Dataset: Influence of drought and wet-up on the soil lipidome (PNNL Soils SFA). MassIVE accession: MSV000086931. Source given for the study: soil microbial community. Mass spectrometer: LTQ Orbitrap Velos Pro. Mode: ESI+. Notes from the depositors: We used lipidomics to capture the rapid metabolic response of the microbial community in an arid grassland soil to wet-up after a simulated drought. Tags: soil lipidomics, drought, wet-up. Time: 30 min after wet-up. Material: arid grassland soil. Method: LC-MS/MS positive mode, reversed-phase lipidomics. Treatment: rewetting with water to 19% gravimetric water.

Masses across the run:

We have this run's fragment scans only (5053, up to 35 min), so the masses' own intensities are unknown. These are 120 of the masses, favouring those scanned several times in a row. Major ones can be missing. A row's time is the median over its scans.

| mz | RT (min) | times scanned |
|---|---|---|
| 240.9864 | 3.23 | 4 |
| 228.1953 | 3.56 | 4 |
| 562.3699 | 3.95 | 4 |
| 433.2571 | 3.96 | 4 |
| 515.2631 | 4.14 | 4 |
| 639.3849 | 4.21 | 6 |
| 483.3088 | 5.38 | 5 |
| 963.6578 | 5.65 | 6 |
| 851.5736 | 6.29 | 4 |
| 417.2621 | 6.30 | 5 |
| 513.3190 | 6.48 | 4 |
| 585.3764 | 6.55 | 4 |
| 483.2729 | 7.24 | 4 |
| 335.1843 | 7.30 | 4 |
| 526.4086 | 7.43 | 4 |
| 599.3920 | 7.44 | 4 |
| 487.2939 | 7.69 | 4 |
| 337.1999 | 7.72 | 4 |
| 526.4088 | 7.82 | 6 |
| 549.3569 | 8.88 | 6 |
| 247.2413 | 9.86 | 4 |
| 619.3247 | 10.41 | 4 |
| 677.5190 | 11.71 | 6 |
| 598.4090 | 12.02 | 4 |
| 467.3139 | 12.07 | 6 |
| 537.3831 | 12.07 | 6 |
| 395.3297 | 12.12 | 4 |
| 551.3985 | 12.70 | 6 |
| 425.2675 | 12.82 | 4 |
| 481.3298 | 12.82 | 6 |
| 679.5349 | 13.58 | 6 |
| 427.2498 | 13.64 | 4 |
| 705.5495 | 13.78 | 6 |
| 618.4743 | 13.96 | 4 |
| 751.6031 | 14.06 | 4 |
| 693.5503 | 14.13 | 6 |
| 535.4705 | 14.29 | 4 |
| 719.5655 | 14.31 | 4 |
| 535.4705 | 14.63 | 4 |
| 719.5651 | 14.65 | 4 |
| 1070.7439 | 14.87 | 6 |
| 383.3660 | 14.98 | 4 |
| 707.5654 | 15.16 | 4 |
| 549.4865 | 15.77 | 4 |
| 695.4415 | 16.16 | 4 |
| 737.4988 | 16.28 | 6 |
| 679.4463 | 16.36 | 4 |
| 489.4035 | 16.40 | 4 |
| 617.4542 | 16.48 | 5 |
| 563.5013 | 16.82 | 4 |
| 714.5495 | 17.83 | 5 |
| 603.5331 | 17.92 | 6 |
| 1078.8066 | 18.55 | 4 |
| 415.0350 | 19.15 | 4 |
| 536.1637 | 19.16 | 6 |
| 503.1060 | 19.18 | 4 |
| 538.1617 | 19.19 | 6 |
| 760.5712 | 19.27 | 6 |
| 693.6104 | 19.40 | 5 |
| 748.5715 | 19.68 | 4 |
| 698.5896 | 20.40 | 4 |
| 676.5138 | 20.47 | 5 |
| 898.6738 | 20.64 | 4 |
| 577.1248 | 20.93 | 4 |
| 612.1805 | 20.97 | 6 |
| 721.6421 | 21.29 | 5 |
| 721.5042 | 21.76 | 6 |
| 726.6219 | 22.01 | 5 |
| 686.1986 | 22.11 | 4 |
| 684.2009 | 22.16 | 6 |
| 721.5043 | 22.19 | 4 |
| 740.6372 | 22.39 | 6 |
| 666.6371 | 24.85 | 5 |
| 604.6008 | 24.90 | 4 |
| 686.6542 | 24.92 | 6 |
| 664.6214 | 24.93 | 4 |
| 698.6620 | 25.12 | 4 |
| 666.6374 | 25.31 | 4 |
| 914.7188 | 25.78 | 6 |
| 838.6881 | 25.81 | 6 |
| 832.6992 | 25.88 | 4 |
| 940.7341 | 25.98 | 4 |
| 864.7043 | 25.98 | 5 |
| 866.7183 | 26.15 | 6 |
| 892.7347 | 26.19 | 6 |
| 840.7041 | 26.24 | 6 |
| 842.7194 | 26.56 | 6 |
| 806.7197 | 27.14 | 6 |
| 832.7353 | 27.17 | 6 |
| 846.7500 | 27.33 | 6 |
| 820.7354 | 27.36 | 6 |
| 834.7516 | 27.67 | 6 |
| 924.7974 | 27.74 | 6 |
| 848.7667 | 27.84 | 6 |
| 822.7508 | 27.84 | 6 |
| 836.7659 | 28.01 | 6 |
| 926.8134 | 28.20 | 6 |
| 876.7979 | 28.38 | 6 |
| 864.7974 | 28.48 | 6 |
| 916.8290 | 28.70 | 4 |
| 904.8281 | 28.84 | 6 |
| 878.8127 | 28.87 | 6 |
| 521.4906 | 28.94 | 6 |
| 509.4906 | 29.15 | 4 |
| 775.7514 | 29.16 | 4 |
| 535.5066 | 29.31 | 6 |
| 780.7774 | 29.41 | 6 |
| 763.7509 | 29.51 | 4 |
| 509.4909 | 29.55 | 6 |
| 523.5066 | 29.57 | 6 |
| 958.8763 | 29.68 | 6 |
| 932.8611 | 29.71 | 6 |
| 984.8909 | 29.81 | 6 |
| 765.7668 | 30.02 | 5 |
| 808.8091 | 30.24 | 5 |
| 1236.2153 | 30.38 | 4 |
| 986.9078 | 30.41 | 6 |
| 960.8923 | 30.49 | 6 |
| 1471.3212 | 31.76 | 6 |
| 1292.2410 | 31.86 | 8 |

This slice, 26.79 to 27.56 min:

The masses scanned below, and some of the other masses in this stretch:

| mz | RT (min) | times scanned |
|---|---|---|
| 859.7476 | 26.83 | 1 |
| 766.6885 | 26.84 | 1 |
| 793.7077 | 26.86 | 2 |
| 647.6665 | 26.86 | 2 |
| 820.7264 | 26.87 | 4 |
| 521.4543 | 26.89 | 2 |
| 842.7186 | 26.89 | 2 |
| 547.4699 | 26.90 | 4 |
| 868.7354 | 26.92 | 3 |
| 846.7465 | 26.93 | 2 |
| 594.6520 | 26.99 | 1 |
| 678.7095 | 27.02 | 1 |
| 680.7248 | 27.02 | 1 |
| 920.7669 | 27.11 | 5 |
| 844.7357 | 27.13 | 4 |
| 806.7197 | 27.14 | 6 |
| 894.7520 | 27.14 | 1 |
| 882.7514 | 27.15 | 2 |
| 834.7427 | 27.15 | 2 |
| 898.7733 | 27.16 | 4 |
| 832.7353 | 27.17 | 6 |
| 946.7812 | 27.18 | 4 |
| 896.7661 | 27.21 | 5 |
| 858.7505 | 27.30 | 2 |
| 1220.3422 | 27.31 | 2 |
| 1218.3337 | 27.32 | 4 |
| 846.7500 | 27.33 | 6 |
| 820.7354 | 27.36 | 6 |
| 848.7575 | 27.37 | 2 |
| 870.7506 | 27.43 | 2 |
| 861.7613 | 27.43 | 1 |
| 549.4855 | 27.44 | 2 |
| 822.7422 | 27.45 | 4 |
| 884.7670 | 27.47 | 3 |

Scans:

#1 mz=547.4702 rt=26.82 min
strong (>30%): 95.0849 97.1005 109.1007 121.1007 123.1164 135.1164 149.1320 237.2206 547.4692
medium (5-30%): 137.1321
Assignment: Composition C35H63O4+; not identified further. Likely class: Glycerolipids.
Fragment ions: 95.0849 C7H11+; 97.1005 C7H13+; 109.1007 C8H13+; 121.1007 C9H13+; 123.1164 C9H15+; 135.1164 C10H15+; 137.1321 C10H17+; 149.1320 C11H17+; 237.2206 C16H29O+; 547.4692 C35H63O4+ precursor

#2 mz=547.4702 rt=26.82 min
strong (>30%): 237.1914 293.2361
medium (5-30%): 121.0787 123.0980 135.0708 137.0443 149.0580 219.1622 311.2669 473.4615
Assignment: Composition C35H63O4+; not identified further. This scan alone may not settle the call. Some main peaks are unassigned, so the spectrum may be mixed.

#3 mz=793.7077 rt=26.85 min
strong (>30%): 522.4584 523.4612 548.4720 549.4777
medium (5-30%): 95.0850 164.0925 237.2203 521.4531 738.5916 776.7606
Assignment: Composition C49H94NO6+; not identified further. What was isolated is the M+1 isotope of that ion.

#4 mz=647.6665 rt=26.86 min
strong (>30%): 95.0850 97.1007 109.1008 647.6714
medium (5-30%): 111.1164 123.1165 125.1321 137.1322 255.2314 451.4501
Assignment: Composition C44H87O2+; not identified further.
Fragment ions: 95.0850 C7H11+; 97.1007 C7H13+; 109.1008 C8H13+; 111.1164 C8H15+; 123.1165 C9H15+; 125.1321 C9H17+; 137.1322 C10H17+; 255.2314 C16H31O2+; 451.4501 C30H59O2+ (C14H28 lost); 647.6714 C44H87O2+ precursor

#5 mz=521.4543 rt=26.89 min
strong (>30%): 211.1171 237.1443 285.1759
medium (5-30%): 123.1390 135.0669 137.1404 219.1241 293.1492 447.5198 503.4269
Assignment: Composition C33H61O4+; not identified further. This scan alone may not settle the call.

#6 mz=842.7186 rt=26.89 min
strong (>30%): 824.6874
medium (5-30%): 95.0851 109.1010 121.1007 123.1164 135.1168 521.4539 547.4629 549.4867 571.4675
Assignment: Likely formula C53H92O6 ([M+NH4]+, ion C53H96NO6+). Likely class: Glycerolipids.
Fragment ions: 95.0851 C7H11+; 109.1010 C8H13+; 121.1007 C9H13+; 123.1164 C9H15+; 135.1168 C10H15+; 521.4539 C33H61O4+; 549.4867 C35H65O4+; 824.6874 C53H92O6+•

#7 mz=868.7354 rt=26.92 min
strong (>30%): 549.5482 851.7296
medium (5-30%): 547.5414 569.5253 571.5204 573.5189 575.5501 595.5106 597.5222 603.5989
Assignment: Ion formula probably C55H98NO6+.

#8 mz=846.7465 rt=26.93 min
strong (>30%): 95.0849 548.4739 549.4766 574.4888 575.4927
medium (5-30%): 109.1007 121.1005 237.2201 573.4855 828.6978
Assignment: Fragments with one fitting formula: 121.1005 C9H13+, 109.1007 C8H13+, 95.0849 C7H11+.

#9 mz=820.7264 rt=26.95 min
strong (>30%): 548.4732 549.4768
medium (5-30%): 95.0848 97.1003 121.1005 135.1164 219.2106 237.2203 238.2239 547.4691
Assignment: Fragments with one fitting formula: 135.1164 C10H15+, 121.1005 C9H13+, 97.1003 C7H13+, 95.0848 C7H11+.

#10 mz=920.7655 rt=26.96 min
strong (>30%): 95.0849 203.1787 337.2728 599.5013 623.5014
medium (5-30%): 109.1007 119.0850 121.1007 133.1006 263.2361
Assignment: triacylglycerol; TG 56:8; C59H98O6; [M+NH4]+. Sum composition; the individual chains are not resolved.
Fragment ions: 95.0849 C7H11+; 109.1007 C8H13+; 119.0850 C9H11+; 121.1007 C9H13+; 133.1006 C10H13+; 203.1787 C15H23+; 263.2361 C18H31O+; 337.2728 C21H37O3+; 599.5013 C39H67O4+; 623.5014 C41H67O4+

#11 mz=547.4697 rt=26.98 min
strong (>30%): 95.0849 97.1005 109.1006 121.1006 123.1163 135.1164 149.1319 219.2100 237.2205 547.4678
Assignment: Composition C35H63O4+; not identified further.
Fragment ions: 95.0849 C7H11+; 97.1005 C7H13+; 109.1006 C8H13+; 121.1006 C9H13+; 123.1163 C9H15+; 135.1164 C10H15+; 149.1319 C11H17+; 219.2100 C16H27+; 237.2205 C16H29O+; 547.4678 C35H63O4+ precursor

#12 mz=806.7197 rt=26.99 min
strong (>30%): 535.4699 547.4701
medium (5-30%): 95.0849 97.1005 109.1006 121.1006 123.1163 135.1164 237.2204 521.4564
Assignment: triacylglycerol; TG 47:2; C50H92O6; [M+NH4]+. Sum composition; the individual chains are not resolved.
Fragment ions: 95.0849 C7H11+; 97.1005 C7H13+; 109.1006 C8H13+; 121.1006 C9H13+; 123.1163 C9H15+; 135.1164 C10H15+; 237.2204 C16H29O+; 521.4564 C33H61O4+; 535.4699 C34H63O4+; 547.4701 C35H63O4+

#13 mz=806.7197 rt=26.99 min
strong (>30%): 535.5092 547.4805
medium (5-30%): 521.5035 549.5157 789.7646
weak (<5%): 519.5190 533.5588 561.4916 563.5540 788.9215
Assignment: Ion formula probably C50H96NO6+. This scan alone may not settle the call.

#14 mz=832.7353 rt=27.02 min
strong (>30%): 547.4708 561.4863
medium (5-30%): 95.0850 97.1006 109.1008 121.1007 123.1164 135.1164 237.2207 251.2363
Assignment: Lipid: TG 49:3 (C52H94O6, [M+NH4]+). Only the total of carbons and double bonds is known.
Fragment ions: 95.0850 C7H11+; 97.1006 C7H13+; 109.1008 C8H13+; 121.1007 C9H13+; 123.1164 C9H15+; 135.1164 C10H15+; 237.2207 C16H29O+; 251.2363 C17H31O+; 547.4708 C35H63O4+; 561.4863 C36H65O4+

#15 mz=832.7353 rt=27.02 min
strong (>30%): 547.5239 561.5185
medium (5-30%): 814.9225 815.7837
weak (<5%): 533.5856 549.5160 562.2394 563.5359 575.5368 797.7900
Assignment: Ion formula probably C52H98NO6+. This scan alone may not settle the call. Some main peaks are unassigned, so the spectrum may be mixed.

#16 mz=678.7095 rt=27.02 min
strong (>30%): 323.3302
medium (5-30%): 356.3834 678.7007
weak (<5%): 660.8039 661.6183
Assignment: Ion formula probably C45H92NO2+.
Fragment ions: 323.3302 C22H43O+

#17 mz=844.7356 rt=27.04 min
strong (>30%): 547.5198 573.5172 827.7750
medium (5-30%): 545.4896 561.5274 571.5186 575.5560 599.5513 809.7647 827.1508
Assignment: Composition C53H98NO6+; not identified further. This scan alone may not settle the call.

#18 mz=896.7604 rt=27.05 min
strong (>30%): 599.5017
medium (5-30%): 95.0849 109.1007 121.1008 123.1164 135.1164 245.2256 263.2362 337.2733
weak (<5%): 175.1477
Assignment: Ion formula probably C57H100NO6+. What was isolated is the M+2 isotope of that ion.

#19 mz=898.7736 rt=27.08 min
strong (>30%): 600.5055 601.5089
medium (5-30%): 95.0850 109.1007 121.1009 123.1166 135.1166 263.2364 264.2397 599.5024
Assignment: Composition C57H102NO6+; not identified further. What was isolated is the M+2 isotope of that ion.

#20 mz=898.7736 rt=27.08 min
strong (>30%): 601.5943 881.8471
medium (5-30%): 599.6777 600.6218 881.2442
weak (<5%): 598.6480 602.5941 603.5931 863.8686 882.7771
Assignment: Ion formula probably C57H102NO6+. What was isolated is the M+2 isotope of that ion.

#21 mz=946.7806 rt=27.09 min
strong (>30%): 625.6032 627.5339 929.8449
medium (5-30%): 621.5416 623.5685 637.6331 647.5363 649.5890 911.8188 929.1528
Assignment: Ion formula probably C61H104NO6+.

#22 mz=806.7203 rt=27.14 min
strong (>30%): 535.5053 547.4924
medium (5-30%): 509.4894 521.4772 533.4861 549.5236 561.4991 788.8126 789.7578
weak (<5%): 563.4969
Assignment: Ion formula probably C50H96NO6+.
Fragment ions: 509.4894 C33H65O3+; 535.5053 C35H67O3+; 547.4924 C32H67O6+; 549.5236 C36H69O3+

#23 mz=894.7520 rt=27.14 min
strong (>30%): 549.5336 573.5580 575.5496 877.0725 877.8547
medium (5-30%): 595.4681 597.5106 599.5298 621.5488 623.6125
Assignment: Ion formula probably C57H100NO6+.

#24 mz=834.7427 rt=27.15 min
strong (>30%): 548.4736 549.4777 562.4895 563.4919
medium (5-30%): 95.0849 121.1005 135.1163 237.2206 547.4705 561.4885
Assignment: Fragments with one fitting formula: 135.1163 C10H15+, 121.1005 C9H13+, 95.0849 C7H11+.

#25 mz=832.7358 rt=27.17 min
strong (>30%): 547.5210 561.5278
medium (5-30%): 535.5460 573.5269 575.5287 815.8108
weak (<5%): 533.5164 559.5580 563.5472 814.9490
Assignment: Ion formula probably C52H98NO6+. This scan alone may not settle the call.

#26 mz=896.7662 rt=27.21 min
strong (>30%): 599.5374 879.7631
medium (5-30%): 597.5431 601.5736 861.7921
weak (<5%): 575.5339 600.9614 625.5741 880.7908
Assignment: Ion formula probably C57H102NO6+.
Fragment ions: 597.5431 C37H73O5+; 599.5374 C40H71O3+; 601.5736 C37H77O5+; 879.7631 C57H101NO5+•

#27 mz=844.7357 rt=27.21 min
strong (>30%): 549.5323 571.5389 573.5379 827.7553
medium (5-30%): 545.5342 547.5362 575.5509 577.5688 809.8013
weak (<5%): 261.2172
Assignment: Composition C53H98NO6+; not identified further. This scan alone may not settle the call.

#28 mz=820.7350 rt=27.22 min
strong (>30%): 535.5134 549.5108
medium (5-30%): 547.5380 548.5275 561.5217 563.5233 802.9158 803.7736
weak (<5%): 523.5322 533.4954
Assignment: Ion formula probably C51H98NO6+.
Fragment ions: 561.5217 C37H69O3+

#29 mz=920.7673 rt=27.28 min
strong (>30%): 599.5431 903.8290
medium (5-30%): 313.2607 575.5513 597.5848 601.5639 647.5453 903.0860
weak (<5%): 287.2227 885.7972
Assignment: Ion formula probably C59H102NO6+.

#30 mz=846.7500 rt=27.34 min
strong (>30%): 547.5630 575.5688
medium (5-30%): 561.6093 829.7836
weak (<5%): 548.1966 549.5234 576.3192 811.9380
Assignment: Ion formula probably C53H100NO6+. This scan alone may not settle the call.

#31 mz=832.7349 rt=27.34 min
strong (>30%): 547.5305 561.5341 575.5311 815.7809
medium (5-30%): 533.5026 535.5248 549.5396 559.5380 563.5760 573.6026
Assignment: Ion formula probably C52H98NO6+.

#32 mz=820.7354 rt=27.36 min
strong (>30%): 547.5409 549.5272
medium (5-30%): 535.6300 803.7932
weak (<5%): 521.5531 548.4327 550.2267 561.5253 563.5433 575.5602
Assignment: Ion formula probably C51H98NO6+. This scan alone may not settle the call.

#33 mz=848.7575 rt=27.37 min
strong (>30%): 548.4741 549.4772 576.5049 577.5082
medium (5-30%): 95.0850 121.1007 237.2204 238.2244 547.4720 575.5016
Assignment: Ion formula probably C53H100NO6+. What was isolated is the M+2 isotope of that ion.

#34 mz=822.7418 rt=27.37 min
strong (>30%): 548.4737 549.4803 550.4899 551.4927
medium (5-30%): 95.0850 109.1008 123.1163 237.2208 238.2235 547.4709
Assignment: Ion formula probably C51H98NO6+. What was isolated is the M+2 isotope of that ion.

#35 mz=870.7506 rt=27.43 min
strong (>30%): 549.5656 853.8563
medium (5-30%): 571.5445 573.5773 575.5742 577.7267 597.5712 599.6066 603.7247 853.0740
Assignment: Ion formula probably C55H100NO6+.

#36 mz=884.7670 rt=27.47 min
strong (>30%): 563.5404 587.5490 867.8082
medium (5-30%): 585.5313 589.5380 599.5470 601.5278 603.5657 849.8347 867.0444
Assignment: Ion formula probably C56H102NO6+.

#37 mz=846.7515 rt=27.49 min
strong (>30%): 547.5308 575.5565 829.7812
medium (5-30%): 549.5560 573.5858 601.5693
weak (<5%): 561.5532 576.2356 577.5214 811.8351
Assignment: Ion formula probably C53H100NO6+. This scan alone may not settle the call.

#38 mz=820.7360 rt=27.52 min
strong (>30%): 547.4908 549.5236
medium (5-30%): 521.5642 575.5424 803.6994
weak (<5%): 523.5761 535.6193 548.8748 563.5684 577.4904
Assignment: Ion formula probably C51H98NO6+.
Fragment ions: 521.5642 C36H73O+; 547.4908 C32H67O6+; 549.5236 C36H69O3+

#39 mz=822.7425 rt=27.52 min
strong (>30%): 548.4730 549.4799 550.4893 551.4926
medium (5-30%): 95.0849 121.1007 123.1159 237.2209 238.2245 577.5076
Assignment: Ion formula probably C51H98NO6+. What was isolated is the M+2 isotope of that ion.

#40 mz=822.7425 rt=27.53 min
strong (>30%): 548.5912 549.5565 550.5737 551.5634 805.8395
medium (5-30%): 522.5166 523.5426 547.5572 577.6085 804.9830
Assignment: Composition C51H98NO6+; not identified further. What was isolated is the M+2 isotope of that ion.

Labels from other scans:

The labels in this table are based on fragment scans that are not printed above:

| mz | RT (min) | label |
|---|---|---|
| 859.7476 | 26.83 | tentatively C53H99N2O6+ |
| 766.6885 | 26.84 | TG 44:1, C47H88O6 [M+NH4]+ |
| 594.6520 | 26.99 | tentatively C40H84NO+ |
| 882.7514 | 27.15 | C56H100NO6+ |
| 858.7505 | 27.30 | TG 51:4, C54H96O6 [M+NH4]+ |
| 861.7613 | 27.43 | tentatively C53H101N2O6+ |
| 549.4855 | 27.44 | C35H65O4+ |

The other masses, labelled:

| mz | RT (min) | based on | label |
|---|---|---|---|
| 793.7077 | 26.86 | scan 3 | perhaps an isotope peak of C49H94NO6+ |
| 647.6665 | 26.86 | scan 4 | C44H87O2+ |
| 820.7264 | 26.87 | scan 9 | not assigned |
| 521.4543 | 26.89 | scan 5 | probably C33H61O4+ |
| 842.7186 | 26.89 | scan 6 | probably C53H92O6 [M+NH4]+ |
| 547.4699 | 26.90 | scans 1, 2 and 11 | C35H63O4+ |
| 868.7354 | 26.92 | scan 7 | tentatively C55H98NO6+ |
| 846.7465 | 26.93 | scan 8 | not assigned |
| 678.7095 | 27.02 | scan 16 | tentatively C45H92NO2+ |
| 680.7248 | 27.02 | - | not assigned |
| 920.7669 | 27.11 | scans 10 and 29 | TG 56:8, C59H98O6 [M+NH4]+ |
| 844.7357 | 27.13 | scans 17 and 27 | probably C53H98NO6+ |
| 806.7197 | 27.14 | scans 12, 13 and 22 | TG 47:2, C50H92O6 [M+NH4]+ |
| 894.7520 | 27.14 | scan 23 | tentatively C57H100NO6+ |
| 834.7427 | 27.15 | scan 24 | not assigned |
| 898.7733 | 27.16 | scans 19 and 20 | perhaps an isotope peak of C57H102NO6+ |
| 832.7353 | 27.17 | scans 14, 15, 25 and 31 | TG 49:3, C52H94O6 [M+NH4]+ |
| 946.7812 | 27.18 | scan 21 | tentatively C61H104NO6+ |
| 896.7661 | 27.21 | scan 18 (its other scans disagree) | perhaps an isotope peak of C57H100NO6+ |
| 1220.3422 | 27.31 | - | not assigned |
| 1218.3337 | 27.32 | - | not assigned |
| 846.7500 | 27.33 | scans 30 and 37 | tentatively C53H100NO6+ |
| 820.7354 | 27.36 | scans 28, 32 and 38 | tentatively C51H98NO6+ |
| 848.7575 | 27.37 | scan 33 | perhaps an isotope peak of C53H100NO6+ |
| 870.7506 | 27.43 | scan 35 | tentatively C55H100NO6+ |
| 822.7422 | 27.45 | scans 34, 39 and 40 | perhaps an isotope peak of C51H98NO6+ |
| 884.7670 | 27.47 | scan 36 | tentatively C56H102NO6+ |